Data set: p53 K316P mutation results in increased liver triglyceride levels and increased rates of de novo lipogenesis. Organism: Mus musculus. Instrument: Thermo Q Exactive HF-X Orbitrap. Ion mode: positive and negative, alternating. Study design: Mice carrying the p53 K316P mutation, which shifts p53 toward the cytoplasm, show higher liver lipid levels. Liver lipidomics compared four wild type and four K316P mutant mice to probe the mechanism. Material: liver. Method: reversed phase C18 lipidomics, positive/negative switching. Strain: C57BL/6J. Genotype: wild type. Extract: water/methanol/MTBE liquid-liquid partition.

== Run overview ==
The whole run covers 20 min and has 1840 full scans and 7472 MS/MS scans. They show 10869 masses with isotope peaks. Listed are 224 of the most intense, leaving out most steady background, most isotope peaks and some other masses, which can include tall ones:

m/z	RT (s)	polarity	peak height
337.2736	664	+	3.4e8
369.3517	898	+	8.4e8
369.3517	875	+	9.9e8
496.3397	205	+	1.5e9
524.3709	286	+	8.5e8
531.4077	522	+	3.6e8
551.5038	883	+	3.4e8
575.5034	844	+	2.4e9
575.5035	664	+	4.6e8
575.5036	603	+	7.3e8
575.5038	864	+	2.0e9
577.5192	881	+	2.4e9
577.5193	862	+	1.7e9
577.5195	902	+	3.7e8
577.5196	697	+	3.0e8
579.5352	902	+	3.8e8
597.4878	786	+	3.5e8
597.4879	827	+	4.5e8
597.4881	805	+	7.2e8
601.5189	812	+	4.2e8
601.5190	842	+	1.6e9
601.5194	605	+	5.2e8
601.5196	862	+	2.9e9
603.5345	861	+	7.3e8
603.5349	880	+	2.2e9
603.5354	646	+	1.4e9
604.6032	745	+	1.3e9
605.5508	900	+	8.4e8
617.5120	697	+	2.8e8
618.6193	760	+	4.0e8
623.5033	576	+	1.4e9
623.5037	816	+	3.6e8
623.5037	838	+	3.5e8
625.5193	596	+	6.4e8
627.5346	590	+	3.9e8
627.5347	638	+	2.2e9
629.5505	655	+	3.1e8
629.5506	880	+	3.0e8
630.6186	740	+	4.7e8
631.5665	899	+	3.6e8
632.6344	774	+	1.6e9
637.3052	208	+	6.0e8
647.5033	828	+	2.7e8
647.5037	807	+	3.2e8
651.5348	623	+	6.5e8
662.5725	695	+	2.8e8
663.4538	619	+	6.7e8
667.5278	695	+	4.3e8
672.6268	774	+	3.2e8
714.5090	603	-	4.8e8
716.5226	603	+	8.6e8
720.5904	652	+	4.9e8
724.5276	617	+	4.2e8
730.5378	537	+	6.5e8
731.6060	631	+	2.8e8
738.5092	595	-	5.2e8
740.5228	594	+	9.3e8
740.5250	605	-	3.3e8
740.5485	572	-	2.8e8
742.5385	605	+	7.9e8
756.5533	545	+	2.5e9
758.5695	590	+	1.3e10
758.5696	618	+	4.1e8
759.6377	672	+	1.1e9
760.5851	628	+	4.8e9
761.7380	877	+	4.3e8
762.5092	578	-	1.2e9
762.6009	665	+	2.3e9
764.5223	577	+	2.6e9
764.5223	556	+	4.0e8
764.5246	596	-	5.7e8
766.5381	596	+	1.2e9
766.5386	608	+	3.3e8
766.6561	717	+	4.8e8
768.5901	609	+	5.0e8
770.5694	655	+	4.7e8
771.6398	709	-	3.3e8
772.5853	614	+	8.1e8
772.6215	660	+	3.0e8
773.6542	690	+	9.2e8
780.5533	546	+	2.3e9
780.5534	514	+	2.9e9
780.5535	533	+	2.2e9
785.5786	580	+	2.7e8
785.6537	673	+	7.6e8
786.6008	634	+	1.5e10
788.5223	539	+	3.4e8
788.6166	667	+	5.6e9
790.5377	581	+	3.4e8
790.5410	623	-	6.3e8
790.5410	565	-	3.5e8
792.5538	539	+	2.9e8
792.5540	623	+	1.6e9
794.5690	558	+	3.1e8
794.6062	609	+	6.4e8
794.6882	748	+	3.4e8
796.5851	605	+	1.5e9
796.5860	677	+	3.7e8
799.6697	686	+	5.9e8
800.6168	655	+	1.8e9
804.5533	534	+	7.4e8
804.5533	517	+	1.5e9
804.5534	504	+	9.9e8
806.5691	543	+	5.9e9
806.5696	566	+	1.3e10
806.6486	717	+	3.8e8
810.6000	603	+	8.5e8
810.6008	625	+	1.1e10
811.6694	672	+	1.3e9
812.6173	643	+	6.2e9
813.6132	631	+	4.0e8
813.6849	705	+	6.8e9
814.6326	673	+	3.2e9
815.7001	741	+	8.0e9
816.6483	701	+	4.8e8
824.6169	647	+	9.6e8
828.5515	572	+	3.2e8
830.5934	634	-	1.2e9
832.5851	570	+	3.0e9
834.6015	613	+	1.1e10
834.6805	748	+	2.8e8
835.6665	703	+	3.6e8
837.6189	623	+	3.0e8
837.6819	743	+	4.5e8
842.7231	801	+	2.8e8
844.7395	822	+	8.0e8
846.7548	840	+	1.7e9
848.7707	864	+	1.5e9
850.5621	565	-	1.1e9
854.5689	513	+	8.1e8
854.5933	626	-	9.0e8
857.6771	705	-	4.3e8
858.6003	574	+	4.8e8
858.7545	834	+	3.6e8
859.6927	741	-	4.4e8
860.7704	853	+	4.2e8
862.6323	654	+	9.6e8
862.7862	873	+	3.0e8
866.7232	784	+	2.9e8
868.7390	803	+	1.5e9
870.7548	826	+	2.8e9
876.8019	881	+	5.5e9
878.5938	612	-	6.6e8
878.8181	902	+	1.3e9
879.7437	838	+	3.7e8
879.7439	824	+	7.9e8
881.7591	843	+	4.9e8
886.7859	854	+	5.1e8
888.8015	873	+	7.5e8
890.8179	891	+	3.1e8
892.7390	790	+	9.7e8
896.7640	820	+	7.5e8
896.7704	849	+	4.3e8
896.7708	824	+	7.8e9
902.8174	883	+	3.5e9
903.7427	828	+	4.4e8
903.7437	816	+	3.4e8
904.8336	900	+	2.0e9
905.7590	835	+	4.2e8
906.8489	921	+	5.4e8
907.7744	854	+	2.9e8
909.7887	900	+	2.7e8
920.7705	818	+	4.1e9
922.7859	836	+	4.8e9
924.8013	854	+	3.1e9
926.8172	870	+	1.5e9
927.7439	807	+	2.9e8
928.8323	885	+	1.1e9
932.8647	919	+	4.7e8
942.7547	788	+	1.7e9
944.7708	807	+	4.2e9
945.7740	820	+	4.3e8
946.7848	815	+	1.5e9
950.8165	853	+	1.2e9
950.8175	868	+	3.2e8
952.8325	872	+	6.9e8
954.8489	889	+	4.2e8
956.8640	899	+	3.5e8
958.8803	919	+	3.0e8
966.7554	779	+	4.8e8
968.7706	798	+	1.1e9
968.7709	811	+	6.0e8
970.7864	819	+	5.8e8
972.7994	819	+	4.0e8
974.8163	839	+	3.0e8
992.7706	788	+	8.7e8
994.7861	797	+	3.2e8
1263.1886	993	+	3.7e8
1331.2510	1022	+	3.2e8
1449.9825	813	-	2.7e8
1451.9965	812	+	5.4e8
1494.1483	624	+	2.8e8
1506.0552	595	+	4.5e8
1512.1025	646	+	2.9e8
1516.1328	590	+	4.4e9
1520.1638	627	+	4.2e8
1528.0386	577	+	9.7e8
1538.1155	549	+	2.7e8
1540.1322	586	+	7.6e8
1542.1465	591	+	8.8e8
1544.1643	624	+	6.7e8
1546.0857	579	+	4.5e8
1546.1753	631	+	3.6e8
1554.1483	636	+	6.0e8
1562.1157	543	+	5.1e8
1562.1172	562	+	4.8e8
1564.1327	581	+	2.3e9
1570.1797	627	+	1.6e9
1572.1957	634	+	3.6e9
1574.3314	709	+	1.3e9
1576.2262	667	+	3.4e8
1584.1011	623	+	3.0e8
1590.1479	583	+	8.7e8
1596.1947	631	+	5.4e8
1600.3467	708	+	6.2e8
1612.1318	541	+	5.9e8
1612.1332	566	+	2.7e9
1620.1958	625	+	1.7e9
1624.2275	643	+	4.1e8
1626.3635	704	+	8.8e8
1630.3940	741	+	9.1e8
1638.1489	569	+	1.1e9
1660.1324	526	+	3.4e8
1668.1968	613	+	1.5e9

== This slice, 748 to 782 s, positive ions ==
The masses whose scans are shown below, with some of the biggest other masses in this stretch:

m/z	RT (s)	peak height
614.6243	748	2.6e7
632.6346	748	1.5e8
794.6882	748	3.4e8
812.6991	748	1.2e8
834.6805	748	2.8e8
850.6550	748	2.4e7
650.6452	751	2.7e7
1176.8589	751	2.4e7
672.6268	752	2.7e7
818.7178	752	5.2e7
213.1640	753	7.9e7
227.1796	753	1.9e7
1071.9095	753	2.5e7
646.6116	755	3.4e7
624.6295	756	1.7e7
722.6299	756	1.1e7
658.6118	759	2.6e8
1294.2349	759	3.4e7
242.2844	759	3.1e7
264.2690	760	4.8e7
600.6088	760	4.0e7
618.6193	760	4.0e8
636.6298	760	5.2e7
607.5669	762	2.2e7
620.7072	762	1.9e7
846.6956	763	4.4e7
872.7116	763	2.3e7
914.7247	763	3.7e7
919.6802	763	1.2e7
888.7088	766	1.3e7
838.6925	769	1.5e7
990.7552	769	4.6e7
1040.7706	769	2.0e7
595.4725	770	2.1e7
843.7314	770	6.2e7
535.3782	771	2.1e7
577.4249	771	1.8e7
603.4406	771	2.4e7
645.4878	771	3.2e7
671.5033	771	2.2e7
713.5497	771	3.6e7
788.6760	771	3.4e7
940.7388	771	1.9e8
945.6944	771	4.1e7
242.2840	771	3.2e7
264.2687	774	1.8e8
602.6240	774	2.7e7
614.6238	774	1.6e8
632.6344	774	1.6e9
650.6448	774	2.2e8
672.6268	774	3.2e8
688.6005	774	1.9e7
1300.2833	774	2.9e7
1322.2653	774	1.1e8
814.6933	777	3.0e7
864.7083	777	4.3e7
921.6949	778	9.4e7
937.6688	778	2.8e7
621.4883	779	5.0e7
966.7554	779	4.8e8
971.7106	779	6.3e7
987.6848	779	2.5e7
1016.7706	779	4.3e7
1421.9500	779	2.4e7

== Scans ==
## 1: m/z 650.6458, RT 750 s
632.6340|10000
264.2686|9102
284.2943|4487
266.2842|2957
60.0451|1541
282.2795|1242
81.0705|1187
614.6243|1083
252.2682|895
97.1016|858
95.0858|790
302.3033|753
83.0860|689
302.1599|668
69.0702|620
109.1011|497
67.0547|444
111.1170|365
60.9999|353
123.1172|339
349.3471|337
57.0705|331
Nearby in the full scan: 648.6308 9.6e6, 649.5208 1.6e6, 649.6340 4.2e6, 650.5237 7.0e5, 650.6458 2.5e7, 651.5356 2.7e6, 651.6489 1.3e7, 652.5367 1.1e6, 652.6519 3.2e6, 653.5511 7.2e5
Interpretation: ceramide; Cer 18:1;O2/24:0; C42H83NO3; [M+H]+.
Assigned peaks:
  632.6340 = C42H82NO2+ (H2O lost)
  614.6243 = C42H80NO+ (2 H2O lost)
  282.2795 = C18H36NO+
  266.2842 = C18H36N+
  264.2686 = C18H34N+
  109.1011 = C8H13+
  97.1016 = C7H13+
  95.0858 = C7H11+
  83.0860 = C6H11+
  81.0705 = C6H9+
  69.0702 = C5H9+
  67.0547 = C5H7+
  60.0451 = C2H6NO+

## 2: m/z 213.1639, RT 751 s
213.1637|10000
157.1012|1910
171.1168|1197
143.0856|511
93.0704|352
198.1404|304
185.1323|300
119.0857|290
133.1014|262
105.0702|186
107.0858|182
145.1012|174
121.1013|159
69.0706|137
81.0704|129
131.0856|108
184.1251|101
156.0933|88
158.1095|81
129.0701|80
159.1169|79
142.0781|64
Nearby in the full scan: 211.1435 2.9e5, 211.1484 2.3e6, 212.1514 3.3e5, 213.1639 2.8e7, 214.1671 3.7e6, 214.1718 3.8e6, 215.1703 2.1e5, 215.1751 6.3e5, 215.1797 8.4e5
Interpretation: Ion formula C16H21+; adduct and structure open. (p = 1.00).
Assigned peaks:
  213.1637 = precursor
  198.1404 = C15H18+•
  185.1323 = C14H17+ (C2H4 lost)
  171.1168 = C13H15+ (C3H6 lost)
  159.1169 = C12H15+ (C4H6 lost)
  157.1012 = C12H13+ (C4H8 lost)
  145.1012 = C11H13+ (C5H8 lost)
  143.0856 = C11H11+ (C5H10 lost)
  133.1014 = C10H13+ (C6H8 lost)
  131.0856 = C10H11+ (C6H10 lost)
  129.0701 = C10H9+ (C6H12 lost)
  121.1013 = C9H13+ (C7H8 lost)
  119.0857 = C9H11+ (C7H10 lost)
  107.0858 = C8H11+
  105.0702 = C8H9+
  93.0704 = C7H9+
  81.0704 = C6H9+
  69.0706 = C5H9+

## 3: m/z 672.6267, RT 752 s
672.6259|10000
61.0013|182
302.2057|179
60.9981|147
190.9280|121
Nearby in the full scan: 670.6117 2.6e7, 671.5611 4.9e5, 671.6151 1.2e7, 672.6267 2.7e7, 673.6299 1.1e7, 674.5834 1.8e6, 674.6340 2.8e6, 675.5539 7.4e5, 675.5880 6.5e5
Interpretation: Comes out with scan 1, and together they fit one molecule, C42H83NO3, as [M+H]+ there and [M+Na]+ here. The ion is then C42H83NNaO3+.

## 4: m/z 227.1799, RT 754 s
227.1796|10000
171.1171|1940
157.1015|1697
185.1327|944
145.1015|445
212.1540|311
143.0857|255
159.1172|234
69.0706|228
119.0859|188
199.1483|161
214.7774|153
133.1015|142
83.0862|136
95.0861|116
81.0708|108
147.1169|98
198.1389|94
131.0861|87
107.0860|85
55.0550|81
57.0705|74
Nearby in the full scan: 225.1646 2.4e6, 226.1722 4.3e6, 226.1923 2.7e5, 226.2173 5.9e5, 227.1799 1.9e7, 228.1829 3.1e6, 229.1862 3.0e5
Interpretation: Ion formula C17H23+; adduct and structure open. (p = 1.00).
Assigned peaks:
  227.1796 = precursor
  199.1483 = C15H19+ (C2H4 lost)
  185.1327 = C14H17+ (C3H6 lost)
  171.1171 = C13H15+ (C4H8 lost)
  159.1172 = C12H15+ (C5H8 lost)
  157.1015 = C12H13+ (C5H10 lost)
  147.1169 = C11H15+ (C6H8 lost)
  145.1015 = C11H13+ (C6H10 lost)
  143.0857 = C11H11+ (C6H12 lost)
  133.1015 = C10H13+ (C7H10 lost)
  131.0861 = C10H11+ (C7H12 lost)
  119.0859 = C9H11+
  107.0860 = C8H11+
  95.0861 = C7H11+
  83.0862 = C6H11+
  81.0708 = C6H9+
  69.0706 = C5H9+
  55.0550 = C4H7+

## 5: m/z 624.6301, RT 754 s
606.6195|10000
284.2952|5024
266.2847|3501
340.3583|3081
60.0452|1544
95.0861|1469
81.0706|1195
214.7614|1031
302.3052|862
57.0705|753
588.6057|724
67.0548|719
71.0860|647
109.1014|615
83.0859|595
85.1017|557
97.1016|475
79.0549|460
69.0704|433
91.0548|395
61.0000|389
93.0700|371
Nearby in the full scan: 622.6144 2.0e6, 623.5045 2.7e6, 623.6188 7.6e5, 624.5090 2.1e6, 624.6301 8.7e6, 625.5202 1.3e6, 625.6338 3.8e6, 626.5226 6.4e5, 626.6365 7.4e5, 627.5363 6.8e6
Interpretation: Level 3: C40H81NO3 | [M+H]+ | Cer 40:0;O2 or isomer. Sum composition; the individual chains are not resolved. Class: ceramide.
Assigned peaks:
  606.6195 = C40H80NO2+ (H2O lost)
  340.3583 = C22H46NO+
  284.2952 = C18H38NO+
  266.2847 = C18H36N+
  109.1014 = C8H13+
  97.1016 = C7H13+
  95.0861 = C7H11+

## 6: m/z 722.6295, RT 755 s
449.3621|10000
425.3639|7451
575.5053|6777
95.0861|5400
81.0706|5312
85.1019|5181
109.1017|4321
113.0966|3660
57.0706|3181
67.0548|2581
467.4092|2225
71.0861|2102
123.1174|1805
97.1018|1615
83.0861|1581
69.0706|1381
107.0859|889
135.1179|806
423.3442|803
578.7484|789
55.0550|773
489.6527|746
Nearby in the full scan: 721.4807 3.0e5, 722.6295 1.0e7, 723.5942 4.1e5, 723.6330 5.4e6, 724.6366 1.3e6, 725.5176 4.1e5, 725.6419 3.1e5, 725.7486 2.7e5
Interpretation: [M+NH4]+ of TG 41:2, C44H80O6 (rule-based lipid annotation).
Assigned peaks:
  575.5053 = C37H67O4+
  425.3639 = C26H49O4+
  135.1179 = C10H15+
  123.1174 = C9H15+
  113.0966 = C7H13O+
  109.1017 = C8H13+
  107.0859 = C8H11+
  97.1018 = C7H13+
  95.0861 = C7H11+
  85.1019 = C6H13+
  83.0861 = C6H11+
  81.0706 = C6H9+
  71.0861 = C5H11+
  69.0706 = C5H9+
  67.0548 = C5H7+
  57.0706 = C4H9+
  55.0550 = C4H7+

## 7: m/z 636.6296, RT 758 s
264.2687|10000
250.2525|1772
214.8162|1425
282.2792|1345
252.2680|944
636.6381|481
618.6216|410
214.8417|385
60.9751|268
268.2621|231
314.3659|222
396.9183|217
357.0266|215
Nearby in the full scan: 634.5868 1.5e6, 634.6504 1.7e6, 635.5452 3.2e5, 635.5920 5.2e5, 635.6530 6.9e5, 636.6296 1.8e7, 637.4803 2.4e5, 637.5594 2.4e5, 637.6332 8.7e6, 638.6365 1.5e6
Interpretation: Cer 18:1;O2/23:0, C41H81NO3, [M+H]+; ceramide by its class-specific fragments. Double-bond positions are not determined.
Assigned peaks:
  636.6381 = precursor
  618.6216 = C41H80NO2+ (H2O lost)
  282.2792 = C18H36NO+
  264.2687 = C18H34N+

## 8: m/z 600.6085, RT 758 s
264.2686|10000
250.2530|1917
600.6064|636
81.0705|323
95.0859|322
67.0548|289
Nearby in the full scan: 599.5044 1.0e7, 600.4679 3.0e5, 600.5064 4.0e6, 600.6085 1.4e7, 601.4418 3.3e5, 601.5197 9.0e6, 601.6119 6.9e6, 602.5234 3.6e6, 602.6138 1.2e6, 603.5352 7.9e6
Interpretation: Ion formula C41H78NO+; adduct and structure open. (p = 0.98). Class: Sphingolipids. Another ion of the same compound would help confirm this.
Assigned peaks:
  600.6064 = precursor
  264.2686 = C18H34N+
  250.2530 = C17H32N+

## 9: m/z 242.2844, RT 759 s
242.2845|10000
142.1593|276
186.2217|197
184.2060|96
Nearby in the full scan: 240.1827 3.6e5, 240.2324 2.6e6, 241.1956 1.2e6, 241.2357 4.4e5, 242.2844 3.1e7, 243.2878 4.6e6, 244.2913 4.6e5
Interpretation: Likely Tetrabutylammonium, CCCC[N+](CCCC)(CCCC)CCCC or a close isomer (C16H36N, [M]+). (p = 0.88). Class: Organonitrogen compounds.
Assigned peaks:
  242.2845 = precursor
  186.2217 = C12H28N+ (C4H8 lost)
  184.2060 = C12H26N+ (C4H10 lost)
  142.1593 = C9H20N+
Ranked candidates for C16H36N [M]+:
  Tetrabutylammonium, CCCC[N+](CCCC)(CCCC)CCCC (0.48)
  none of these (0.52)

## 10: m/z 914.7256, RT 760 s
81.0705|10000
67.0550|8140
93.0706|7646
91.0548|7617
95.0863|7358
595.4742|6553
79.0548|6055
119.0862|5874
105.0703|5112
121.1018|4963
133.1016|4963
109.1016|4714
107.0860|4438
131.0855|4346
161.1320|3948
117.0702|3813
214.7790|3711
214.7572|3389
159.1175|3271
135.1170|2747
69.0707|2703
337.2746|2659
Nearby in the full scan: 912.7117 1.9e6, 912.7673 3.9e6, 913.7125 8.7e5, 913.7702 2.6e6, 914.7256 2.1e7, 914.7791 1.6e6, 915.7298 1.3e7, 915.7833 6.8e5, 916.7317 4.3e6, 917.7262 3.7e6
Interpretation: Lipid: TG 56:11 (C59H92O6, [M+NH4]+). Sum composition; the individual chains are not resolved.
Assigned peaks:
  595.4742 = C39H63O4+
  337.2746 = C21H37O3+
  159.1175 = C12H15+
  135.1170 = C10H15+
  133.1016 = C10H13+
  131.0855 = C10H11+
  121.1018 = C9H13+
  119.0862 = C9H11+
  117.0702 = C9H9+
  109.1016 = C8H13+
  107.0860 = C8H11+
  105.0703 = C8H9+
  95.0863 = C7H11+
  93.0706 = C7H9+
  91.0548 = C7H7+
  81.0705 = C6H9+
  79.0548 = C6H7+
  69.0707 = C5H9+
  67.0550 = C5H7+

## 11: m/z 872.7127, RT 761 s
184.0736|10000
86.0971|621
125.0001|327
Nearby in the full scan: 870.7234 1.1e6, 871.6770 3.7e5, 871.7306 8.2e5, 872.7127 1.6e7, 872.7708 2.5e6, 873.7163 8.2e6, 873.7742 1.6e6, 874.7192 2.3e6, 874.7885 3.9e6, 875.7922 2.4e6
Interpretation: [M+H]+ of PC 42:1, C50H98NO8P (rule-based lipid annotation). Sum composition; the individual chains are not resolved.
Assigned peaks:
  184.0736 = C5H15NO4P+
  86.0971 = C5H12N+

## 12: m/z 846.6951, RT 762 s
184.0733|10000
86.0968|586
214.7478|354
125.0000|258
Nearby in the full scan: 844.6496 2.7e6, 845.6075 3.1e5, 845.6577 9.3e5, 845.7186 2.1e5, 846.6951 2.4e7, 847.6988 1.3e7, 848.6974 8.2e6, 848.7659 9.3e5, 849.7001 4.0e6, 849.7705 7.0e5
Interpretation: PC 40:0, C48H96NO8P, [M+H]+; phosphatidylcholine by its class-specific fragments.
Assigned peaks:
  184.0733 = C5H15NO4P+
  86.0968 = C5H12N+

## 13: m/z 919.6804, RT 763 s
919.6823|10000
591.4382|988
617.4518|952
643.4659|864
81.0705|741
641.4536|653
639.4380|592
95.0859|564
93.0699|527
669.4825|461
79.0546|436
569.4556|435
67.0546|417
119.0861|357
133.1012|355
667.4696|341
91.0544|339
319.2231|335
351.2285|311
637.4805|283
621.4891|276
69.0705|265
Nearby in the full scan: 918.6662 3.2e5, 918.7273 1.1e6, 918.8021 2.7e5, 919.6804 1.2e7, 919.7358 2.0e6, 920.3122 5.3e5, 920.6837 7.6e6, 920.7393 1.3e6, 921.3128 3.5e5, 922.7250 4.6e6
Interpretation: Elutes with scan 10, and together they fit one molecule, C59H92O6, as [M+NH4]+ there and [M+Na]+ here. The ion is then C59H92NaO6+.

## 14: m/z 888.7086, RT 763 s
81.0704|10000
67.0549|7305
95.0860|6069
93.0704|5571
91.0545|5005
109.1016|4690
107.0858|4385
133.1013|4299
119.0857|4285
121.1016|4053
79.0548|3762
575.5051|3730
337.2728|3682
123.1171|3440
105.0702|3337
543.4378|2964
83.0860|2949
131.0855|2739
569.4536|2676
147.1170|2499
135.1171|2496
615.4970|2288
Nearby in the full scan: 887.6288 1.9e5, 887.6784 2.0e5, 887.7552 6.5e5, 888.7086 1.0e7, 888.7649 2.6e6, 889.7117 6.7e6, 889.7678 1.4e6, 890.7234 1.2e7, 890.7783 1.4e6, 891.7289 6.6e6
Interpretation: Ion C57H94NO6+, likely [M+NH4]+ of C57H90O6; structure open. (p = 0.85). Class: Glycerolipids.
Assigned peaks:
  575.5051 = C37H67O4+
  147.1170 = C11H15+
  135.1171 = C10H15+
  133.1013 = C10H13+
  131.0855 = C10H11+
  123.1171 = C9H15+
  121.1016 = C9H13+
  119.0857 = C9H11+
  109.1016 = C8H13+
  107.0858 = C8H11+
  105.0702 = C8H9+
  95.0860 = C7H11+
  93.0704 = C7H9+
  91.0545 = C7H7+
  83.0860 = C6H11+
  81.0704 = C6H9+
  79.0548 = C6H7+
  67.0549 = C5H7+

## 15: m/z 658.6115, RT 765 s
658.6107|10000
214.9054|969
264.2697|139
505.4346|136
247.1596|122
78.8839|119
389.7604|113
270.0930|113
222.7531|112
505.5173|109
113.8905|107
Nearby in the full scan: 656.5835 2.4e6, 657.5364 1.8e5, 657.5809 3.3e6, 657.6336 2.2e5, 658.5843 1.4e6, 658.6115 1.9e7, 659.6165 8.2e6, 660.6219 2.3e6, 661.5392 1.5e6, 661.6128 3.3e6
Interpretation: Elutes with scan 7, and together they fit one molecule, C41H81NO3, as [M+H]+ there and [M+Na]+ here. Going by this scan only: Likely inorganic or metal-containing ion. (p = 0.65)

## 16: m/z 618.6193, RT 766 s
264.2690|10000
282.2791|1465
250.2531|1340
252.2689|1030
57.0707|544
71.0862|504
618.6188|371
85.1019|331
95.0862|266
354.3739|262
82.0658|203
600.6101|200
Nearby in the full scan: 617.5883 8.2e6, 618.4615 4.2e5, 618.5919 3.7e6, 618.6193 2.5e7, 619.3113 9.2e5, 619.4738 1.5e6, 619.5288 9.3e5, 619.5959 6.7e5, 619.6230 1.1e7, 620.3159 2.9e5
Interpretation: Appears at about the same time as scan 7, and the two masses fit one molecule, C41H81NO3, as [M+H]+ there and [M+H-H2O]+ here. Lipid: Cer 18:1;O2/23:0 (C41H81NO3, [M+H-H2O]+). Double-bond positions are not determined.
Assigned peaks:
  618.6188 = precursor
  282.2791 = C18H36NO+
  264.2690 = C18H34N+
  252.2689 = C17H34N+
  250.2531 = C17H32N+
  71.0862 = C5H11+
  57.0707 = C4H9+

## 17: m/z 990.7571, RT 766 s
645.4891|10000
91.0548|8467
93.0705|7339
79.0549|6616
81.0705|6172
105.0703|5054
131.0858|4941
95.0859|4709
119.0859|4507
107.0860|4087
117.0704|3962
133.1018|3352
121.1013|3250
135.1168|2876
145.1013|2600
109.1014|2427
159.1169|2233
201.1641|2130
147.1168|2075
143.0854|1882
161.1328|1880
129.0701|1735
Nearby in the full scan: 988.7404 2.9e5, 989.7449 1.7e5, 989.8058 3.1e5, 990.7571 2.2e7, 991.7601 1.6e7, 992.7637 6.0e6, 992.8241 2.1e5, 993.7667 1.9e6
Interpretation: Ion C65H100NO6+, likely [M+NH4]+ of C65H96O6; structure open. (p = 0.99). Class: Glycerolipids.
Assigned peaks:
  645.4891 = C43H65O4+
  201.1641 = C15H21+
  161.1328 = C12H17+
  159.1169 = C12H15+
  147.1168 = C11H15+
  145.1013 = C11H13+
  143.0854 = C11H11+
  135.1168 = C10H15+
  133.1018 = C10H13+
  131.0858 = C10H11+
  129.0701 = C10H9+
  121.1013 = C9H13+
  119.0859 = C9H11+
  117.0704 = C9H9+
  109.1014 = C8H13+
  107.0860 = C8H11+
  105.0703 = C8H9+
  95.0859 = C7H11+
  93.0705 = C7H9+
  91.0548 = C7H7+
  81.0705 = C6H9+
  79.0549 = C6H7+

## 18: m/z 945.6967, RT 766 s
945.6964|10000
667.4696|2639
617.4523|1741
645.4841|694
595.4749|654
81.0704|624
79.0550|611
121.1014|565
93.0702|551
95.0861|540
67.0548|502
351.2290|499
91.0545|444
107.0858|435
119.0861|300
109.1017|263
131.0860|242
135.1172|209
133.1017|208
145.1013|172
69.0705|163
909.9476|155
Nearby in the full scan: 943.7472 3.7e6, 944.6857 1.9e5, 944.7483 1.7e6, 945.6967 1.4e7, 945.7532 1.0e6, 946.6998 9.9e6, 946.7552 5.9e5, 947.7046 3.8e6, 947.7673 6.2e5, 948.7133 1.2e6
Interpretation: Best ion formula, uncertain: C61H94NaO6+.
Assigned peaks:
  945.6964 = precursor
  667.4696 = C43H64NaO4+
  595.4749 = C39H63O4+
  145.1013 = C11H13+
  135.1172 = C10H15+
  133.1017 = C10H13+
  131.0860 = C10H11+
  121.1014 = C9H13+
  119.0861 = C9H11+
  109.1017 = C8H13+
  107.0858 = C8H11+
  95.0861 = C7H11+
  93.0702 = C7H9+
  91.0545 = C7H7+
  81.0704 = C6H9+
  79.0550 = C6H7+
  69.0705 = C5H9+
  67.0548 = C5H7+

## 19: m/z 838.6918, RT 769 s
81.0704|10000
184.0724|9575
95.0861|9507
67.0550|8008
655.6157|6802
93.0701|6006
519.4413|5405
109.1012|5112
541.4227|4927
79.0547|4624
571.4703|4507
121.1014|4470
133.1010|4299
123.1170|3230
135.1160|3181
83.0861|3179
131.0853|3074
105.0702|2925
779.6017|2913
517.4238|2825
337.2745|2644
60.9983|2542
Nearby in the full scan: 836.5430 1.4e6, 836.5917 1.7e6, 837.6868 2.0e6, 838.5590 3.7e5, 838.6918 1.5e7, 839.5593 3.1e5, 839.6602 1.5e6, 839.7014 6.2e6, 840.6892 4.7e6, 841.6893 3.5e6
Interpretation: Fragments with one fitting formula: 123.1170 C9H15+, 121.1014 C9H13+, 109.1012 C8H13+, 105.0702 C8H9+, 95.0861 C7H11+, 93.0701 C7H9+, 83.0861 C6H11+, 81.0704 C6H9+, 79.0547 C6H7+, 67.0550 C5H7+.

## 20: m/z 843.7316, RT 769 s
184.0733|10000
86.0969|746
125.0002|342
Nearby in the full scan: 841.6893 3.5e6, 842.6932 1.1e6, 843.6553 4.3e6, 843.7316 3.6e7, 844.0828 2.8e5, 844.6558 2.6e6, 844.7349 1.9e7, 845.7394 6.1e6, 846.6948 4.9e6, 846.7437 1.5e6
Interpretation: Ion formula C49H100N2O6P+; adduct and structure open. (p = 0.99). Class: Sphingolipids.
Assigned peaks:
  184.0733 = C5H15NO4P+
  86.0969 = C5H12N+

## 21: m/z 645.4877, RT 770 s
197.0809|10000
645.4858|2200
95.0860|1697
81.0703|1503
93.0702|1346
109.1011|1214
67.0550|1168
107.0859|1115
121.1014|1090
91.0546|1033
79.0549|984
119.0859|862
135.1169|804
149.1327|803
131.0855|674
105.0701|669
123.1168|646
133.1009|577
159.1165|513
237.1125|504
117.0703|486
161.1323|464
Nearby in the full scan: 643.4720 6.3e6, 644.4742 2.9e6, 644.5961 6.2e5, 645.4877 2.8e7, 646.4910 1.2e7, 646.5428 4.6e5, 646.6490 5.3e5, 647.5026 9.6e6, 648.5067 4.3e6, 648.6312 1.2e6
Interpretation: Elutes with scan 17, which has this ion among its fragments, so it may be a piece formed before the scan. Without that clue: Tentative formulas, best first: C43H65O4+ 0.75. If right, neutral C43H64O4, [M+H]+. Under C43H65O4+: assigned product ions: 237.1125 C13H17O4+, 197.0809 C10H13O4+, 161.1323 C12H17+, 159.1165 C12H15+, 149.1327 C11H17+, 135.1169 C10H15+, 133.1009 C10H13+, 131.0855 C10H11+, 123.1168 C9H15+, 121.1014 C9H13+, 119.0859 C9H11+, 117.0703 C9H9+, 109.1011 C8H13+, 107.0859 C8H11+, 105.0701 C8H9+, 95.0860 C7H11+, 93.0702 C7H9+, 91.0546 C7H7+, 81.0703 C6H9+, 79.0549 C6H7+, 67.0550 C5H7+.

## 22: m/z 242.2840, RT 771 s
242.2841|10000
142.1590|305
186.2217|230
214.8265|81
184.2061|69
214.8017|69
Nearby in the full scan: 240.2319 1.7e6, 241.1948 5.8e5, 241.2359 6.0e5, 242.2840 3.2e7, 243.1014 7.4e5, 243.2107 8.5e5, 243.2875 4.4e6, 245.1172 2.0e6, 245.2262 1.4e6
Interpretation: Ion formula C16H36N+; adduct and structure open. (p = 1.00). Class: Organonitrogen compounds.
Assigned peaks:
  242.2841 = precursor
  186.2217 = C12H28N+ (C4H8 lost)
  184.2061 = C12H26N+ (C4H10 lost)
  142.1590 = C9H20N+

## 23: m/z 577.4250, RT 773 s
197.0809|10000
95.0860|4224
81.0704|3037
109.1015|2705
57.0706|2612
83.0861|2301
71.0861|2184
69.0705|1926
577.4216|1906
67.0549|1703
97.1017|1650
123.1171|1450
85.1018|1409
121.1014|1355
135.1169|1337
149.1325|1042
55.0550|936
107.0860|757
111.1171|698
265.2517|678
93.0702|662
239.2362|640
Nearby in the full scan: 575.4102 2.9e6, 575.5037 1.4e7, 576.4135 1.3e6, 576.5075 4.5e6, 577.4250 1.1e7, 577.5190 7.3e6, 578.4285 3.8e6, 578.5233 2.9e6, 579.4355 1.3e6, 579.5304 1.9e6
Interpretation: Ion formula C38H57O4+; adduct and structure open. (p = 0.96). Class: Prenol lipids.
Assigned peaks:
  577.4216 = precursor
  197.0809 = C10H13O4+
  149.1325 = C11H17+
  135.1169 = C10H15+
  123.1171 = C9H15+
  121.1014 = C9H13+
  111.1171 = C8H15+
  109.1015 = C8H13+
  107.0860 = C8H11+
  97.1017 = C7H13+
  95.0860 = C7H11+
  93.0702 = C7H9+
  85.1018 = C6H13+
  83.0861 = C6H11+
  81.0704 = C6H9+
  71.0861 = C5H11+
  69.0705 = C5H9+
  67.0549 = C5H7+
  57.0706 = C4H9+
  55.0550 = C4H7+

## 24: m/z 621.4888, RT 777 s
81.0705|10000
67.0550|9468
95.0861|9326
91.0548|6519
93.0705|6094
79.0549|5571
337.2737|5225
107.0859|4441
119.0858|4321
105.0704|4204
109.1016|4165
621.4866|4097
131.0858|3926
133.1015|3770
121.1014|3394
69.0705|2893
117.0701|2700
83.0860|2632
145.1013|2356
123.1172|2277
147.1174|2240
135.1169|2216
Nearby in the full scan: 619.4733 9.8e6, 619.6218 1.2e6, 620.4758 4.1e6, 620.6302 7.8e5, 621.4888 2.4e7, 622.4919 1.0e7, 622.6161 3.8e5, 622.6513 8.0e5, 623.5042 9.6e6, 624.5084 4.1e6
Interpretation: Best ion formula, uncertain: C41H65O4+.
Assigned peaks:
  621.4866 = precursor
  337.2737 = C21H37O3+
  147.1174 = C11H15+
  145.1013 = C11H13+
  135.1169 = C10H15+
  133.1015 = C10H13+
  131.0858 = C10H11+
  123.1172 = C9H15+
  121.1014 = C9H13+
  119.0858 = C9H11+
  117.0701 = C9H9+
  109.1016 = C8H13+
  107.0859 = C8H11+
  105.0704 = C8H9+
  95.0861 = C7H11+
  93.0705 = C7H9+
  91.0548 = C7H7+
  83.0860 = C6H11+
  81.0705 = C6H9+
  79.0549 = C6H7+
  69.0705 = C5H9+
  67.0550 = C5H7+

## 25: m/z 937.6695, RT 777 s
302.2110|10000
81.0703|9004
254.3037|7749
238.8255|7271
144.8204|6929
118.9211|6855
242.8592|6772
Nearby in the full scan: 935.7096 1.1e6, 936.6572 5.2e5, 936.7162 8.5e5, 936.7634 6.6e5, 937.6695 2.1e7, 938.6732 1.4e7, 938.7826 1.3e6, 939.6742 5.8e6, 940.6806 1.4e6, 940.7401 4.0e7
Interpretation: Best ion formula, uncertain: C59H94KO6+. Another ion of the same compound would help confirm this. Much of the strong signal is not assigned to this ion.

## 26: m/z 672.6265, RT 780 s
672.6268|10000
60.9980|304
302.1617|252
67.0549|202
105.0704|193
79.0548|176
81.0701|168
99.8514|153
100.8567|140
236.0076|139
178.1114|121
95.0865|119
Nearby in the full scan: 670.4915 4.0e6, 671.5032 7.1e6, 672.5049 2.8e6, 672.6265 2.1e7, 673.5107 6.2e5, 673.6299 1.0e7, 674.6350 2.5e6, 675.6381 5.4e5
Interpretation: Ion formula C42H83NNaO3+; adduct and structure open. Another ion of the same compound would help confirm this.

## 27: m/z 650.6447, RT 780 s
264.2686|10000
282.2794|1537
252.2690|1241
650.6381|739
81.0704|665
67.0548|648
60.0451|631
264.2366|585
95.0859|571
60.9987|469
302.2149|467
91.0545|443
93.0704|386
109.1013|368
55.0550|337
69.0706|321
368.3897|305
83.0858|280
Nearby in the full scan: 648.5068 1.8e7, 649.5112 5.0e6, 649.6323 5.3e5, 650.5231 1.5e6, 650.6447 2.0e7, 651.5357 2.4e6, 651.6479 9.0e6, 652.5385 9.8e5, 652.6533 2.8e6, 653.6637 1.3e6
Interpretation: Appears at about the same time as scan 26, and together they fit one molecule, C42H83NO3, as [M+Na]+ there and [M+H]+ here. Lipid: Cer 18:1;O2/24:0 (C42H83NO3, [M+H]+). Double-bond positions are not determined.
Assigned peaks:
  282.2794 = C18H36NO+
  264.2686 = C18H34N+
  252.2690 = C17H34N+
  95.0859 = C7H11+
  91.0545 = C7H7+
  81.0704 = C6H9+
  67.0548 = C5H7+
  60.0451 = C2H6NO+

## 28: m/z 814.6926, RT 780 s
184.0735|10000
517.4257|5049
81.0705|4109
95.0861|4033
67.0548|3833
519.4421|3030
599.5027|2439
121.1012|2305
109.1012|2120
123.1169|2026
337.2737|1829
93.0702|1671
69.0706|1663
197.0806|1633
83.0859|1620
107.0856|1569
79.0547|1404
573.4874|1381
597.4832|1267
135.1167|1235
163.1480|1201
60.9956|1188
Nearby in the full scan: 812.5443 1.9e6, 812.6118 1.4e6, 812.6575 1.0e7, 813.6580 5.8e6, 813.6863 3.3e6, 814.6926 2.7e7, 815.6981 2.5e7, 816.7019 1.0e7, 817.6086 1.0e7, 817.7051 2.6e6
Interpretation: triacylglycerol; TG 48:5; C51H88O6; [M+NH4]+. Sum composition; the individual chains are not resolved.
Assigned peaks:
  519.4421 = C33H59O4+
  517.4257 = C33H57O4+
  337.2737 = C21H37O3+
  197.0806 = C10H13O4+
  163.1480 = C12H19+
  135.1167 = C10H15+
  123.1169 = C9H15+
  121.1012 = C9H13+
  109.1012 = C8H13+
  107.0856 = C8H11+
  95.0861 = C7H11+
  93.0702 = C7H9+
  83.0859 = C6H11+
  81.0705 = C6H9+
  79.0547 = C6H7+
  69.0706 = C5H9+
  67.0548 = C5H7+

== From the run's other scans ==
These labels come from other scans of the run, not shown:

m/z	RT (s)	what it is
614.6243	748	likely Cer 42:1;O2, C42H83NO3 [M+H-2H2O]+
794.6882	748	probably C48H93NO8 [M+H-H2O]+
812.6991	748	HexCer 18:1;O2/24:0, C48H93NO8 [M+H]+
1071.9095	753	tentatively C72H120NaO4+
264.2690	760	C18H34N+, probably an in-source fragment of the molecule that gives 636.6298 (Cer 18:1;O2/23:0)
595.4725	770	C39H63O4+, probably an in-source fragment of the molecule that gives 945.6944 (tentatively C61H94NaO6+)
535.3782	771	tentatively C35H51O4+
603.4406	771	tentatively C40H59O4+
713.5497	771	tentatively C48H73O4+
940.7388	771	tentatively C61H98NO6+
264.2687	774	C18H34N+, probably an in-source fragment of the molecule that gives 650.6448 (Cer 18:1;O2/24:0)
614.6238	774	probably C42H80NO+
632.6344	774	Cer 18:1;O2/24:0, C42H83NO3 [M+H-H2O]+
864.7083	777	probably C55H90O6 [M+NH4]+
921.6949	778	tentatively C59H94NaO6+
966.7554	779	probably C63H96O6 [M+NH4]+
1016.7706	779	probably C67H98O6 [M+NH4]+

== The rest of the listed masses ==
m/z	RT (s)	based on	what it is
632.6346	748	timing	probably [M+H-H2O]+ of the molecule that gives 614.6243 (likely Cer 42:1;O2)
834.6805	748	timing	probably [M+Na]+ of the molecule that gives 812.6991 (HexCer 18:1;O2/24:0)
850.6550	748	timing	probably [M+K]+ of the molecule that gives 812.6991 (HexCer 18:1;O2/24:0)
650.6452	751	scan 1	Cer 18:1;O2/24:0, C42H83NO3 [M+H]+
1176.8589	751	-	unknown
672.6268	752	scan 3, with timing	probably [M+Na]+ of the molecule that gives 650.6452 (Cer 18:1;O2/24:0)
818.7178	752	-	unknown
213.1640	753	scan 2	C16H21+
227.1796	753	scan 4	C17H23+
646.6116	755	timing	probably [M+Na]+ of the molecule that gives 624.6295 (tentatively Cer 40:0;O2 or an isomer)
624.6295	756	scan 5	tentatively Cer 40:0;O2 or an isomer, C40H81NO3 [M+H]+
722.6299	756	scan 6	TG 41:2, C44H80O6 [M+NH4]+
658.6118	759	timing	probably [M+Na]+ of the molecule that gives 636.6298 (Cer 18:1;O2/23:0)
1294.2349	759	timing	probably [2M+Na]+ of the molecule that gives 636.6298 (Cer 18:1;O2/23:0)
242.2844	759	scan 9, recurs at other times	likely Tetrabutylammonium or an isomer, C16H36N [M]+, usually a lab contaminant (perhaps background, or a peak's tail)
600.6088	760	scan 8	probably C41H78NO+
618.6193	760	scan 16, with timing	probably [M+H-H2O]+ of the molecule that gives 636.6298 (Cer 18:1;O2/23:0)
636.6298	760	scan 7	Cer 18:1;O2/23:0, C41H81NO3 [M+H]+
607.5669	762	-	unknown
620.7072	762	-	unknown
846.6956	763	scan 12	PC 40:0, C48H96NO8P [M+H]+
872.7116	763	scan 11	PC 42:1, C50H98NO8P [M+H]+
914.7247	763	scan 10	TG 56:11, C59H92O6 [M+NH4]+
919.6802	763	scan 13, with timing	probably [M+Na]+ of the molecule that gives 914.7247 (TG 56:11)
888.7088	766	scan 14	probably C57H90O6 [M+NH4]+
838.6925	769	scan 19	unknown
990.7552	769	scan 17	probably C65H96O6 [M+NH4]+
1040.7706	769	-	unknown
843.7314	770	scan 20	C49H100N2O6P+
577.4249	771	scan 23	C38H57O4+
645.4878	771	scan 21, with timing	probably an in-source fragment of the molecule that gives 990.7552 (C65H96O6)
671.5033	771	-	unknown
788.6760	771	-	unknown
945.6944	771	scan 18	tentatively C61H94NaO6+
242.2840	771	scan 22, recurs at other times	C16H36N+ (perhaps background, or a peak's tail)
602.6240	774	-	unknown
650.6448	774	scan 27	Cer 18:1;O2/24:0, C42H83NO3 [M+H]+
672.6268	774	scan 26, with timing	probably [M+Na]+ of the molecule that gives 650.6448 (Cer 18:1;O2/24:0)
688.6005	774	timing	probably [M+K]+ of the molecule that gives 650.6448 (Cer 18:1;O2/24:0)
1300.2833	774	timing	probably [2M+H]+ of the molecule that gives 650.6448 (Cer 18:1;O2/24:0)
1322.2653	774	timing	probably [2M+Na]+ of the molecule that gives 650.6448 (Cer 18:1;O2/24:0)
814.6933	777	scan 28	TG 48:5, C51H88O6 [M+NH4]+
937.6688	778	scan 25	tentatively C59H94KO6+ (the spectrum may be mixed)
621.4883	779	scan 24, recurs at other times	tentatively C41H65O4+ (perhaps background, or a peak's tail)
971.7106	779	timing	probably [M+Na]+ of the molecule that gives 966.7554 (C63H96O6)
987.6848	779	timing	probably [M+K]+ of the molecule that gives 966.7554 (C63H96O6)
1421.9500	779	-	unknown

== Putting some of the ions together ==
- At 748 s, 3 masses probably come from one molecule, HexCer 18:1;O2/24:0 (C48H93NO8): 812.6991 [M+H]+, 834.6805 [M+Na]+ and 850.6550 [M+K]+.
- At 748 s, 2 masses probably come from one molecule, likely Cer 42:1;O2 (C42H83NO3): 614.6243 [M+H-2H2O]+ and 632.6346 [M+H-H2O]+.
- At 751 s, 2 masses probably come from one molecule, Cer 18:1;O2/24:0 (C42H83NO3): 650.6452 [M+H]+ and 672.6268 [M+Na]+.
- At 756 s, 2 masses probably come from one molecule, tentatively Cer 40:0;O2 or an isomer (C40H81NO3): 624.6295 [M+H]+ and 646.6116 [M+Na]+.
- At 760 s, 5 masses probably come from one molecule, Cer 18:1;O2/23:0 (C41H81NO3): 636.6298 [M+H]+, 658.6118 [M+Na]+, 618.6193 [M+H-H2O]+, 1294.2349 [2M+Na]+ and 264.2690 fragment.
- At 763 s, 2 masses probably come from one molecule, TG 56:11 (C59H92O6): 914.7247 [M+NH4]+ and 919.6802 [M+Na]+.
- At 769 s, 2 masses probably come from one molecule, C65H96O6: 990.7552 [M+NH4]+ and 645.4878 fragment.
- At 774 s, 6 masses probably come from one molecule, Cer 18:1;O2/24:0 (C42H83NO3): 650.6448 [M+H]+, 672.6268 [M+Na]+, 688.6005 [M+K]+, 1300.2833 [2M+H]+, 1322.2653 [2M+Na]+ and 264.2687 fragment.
- At 779 s, 3 masses probably come from one molecule, C63H96O6: 966.7554 [M+NH4]+, 971.7106 [M+Na]+ and 987.6848 [M+K]+.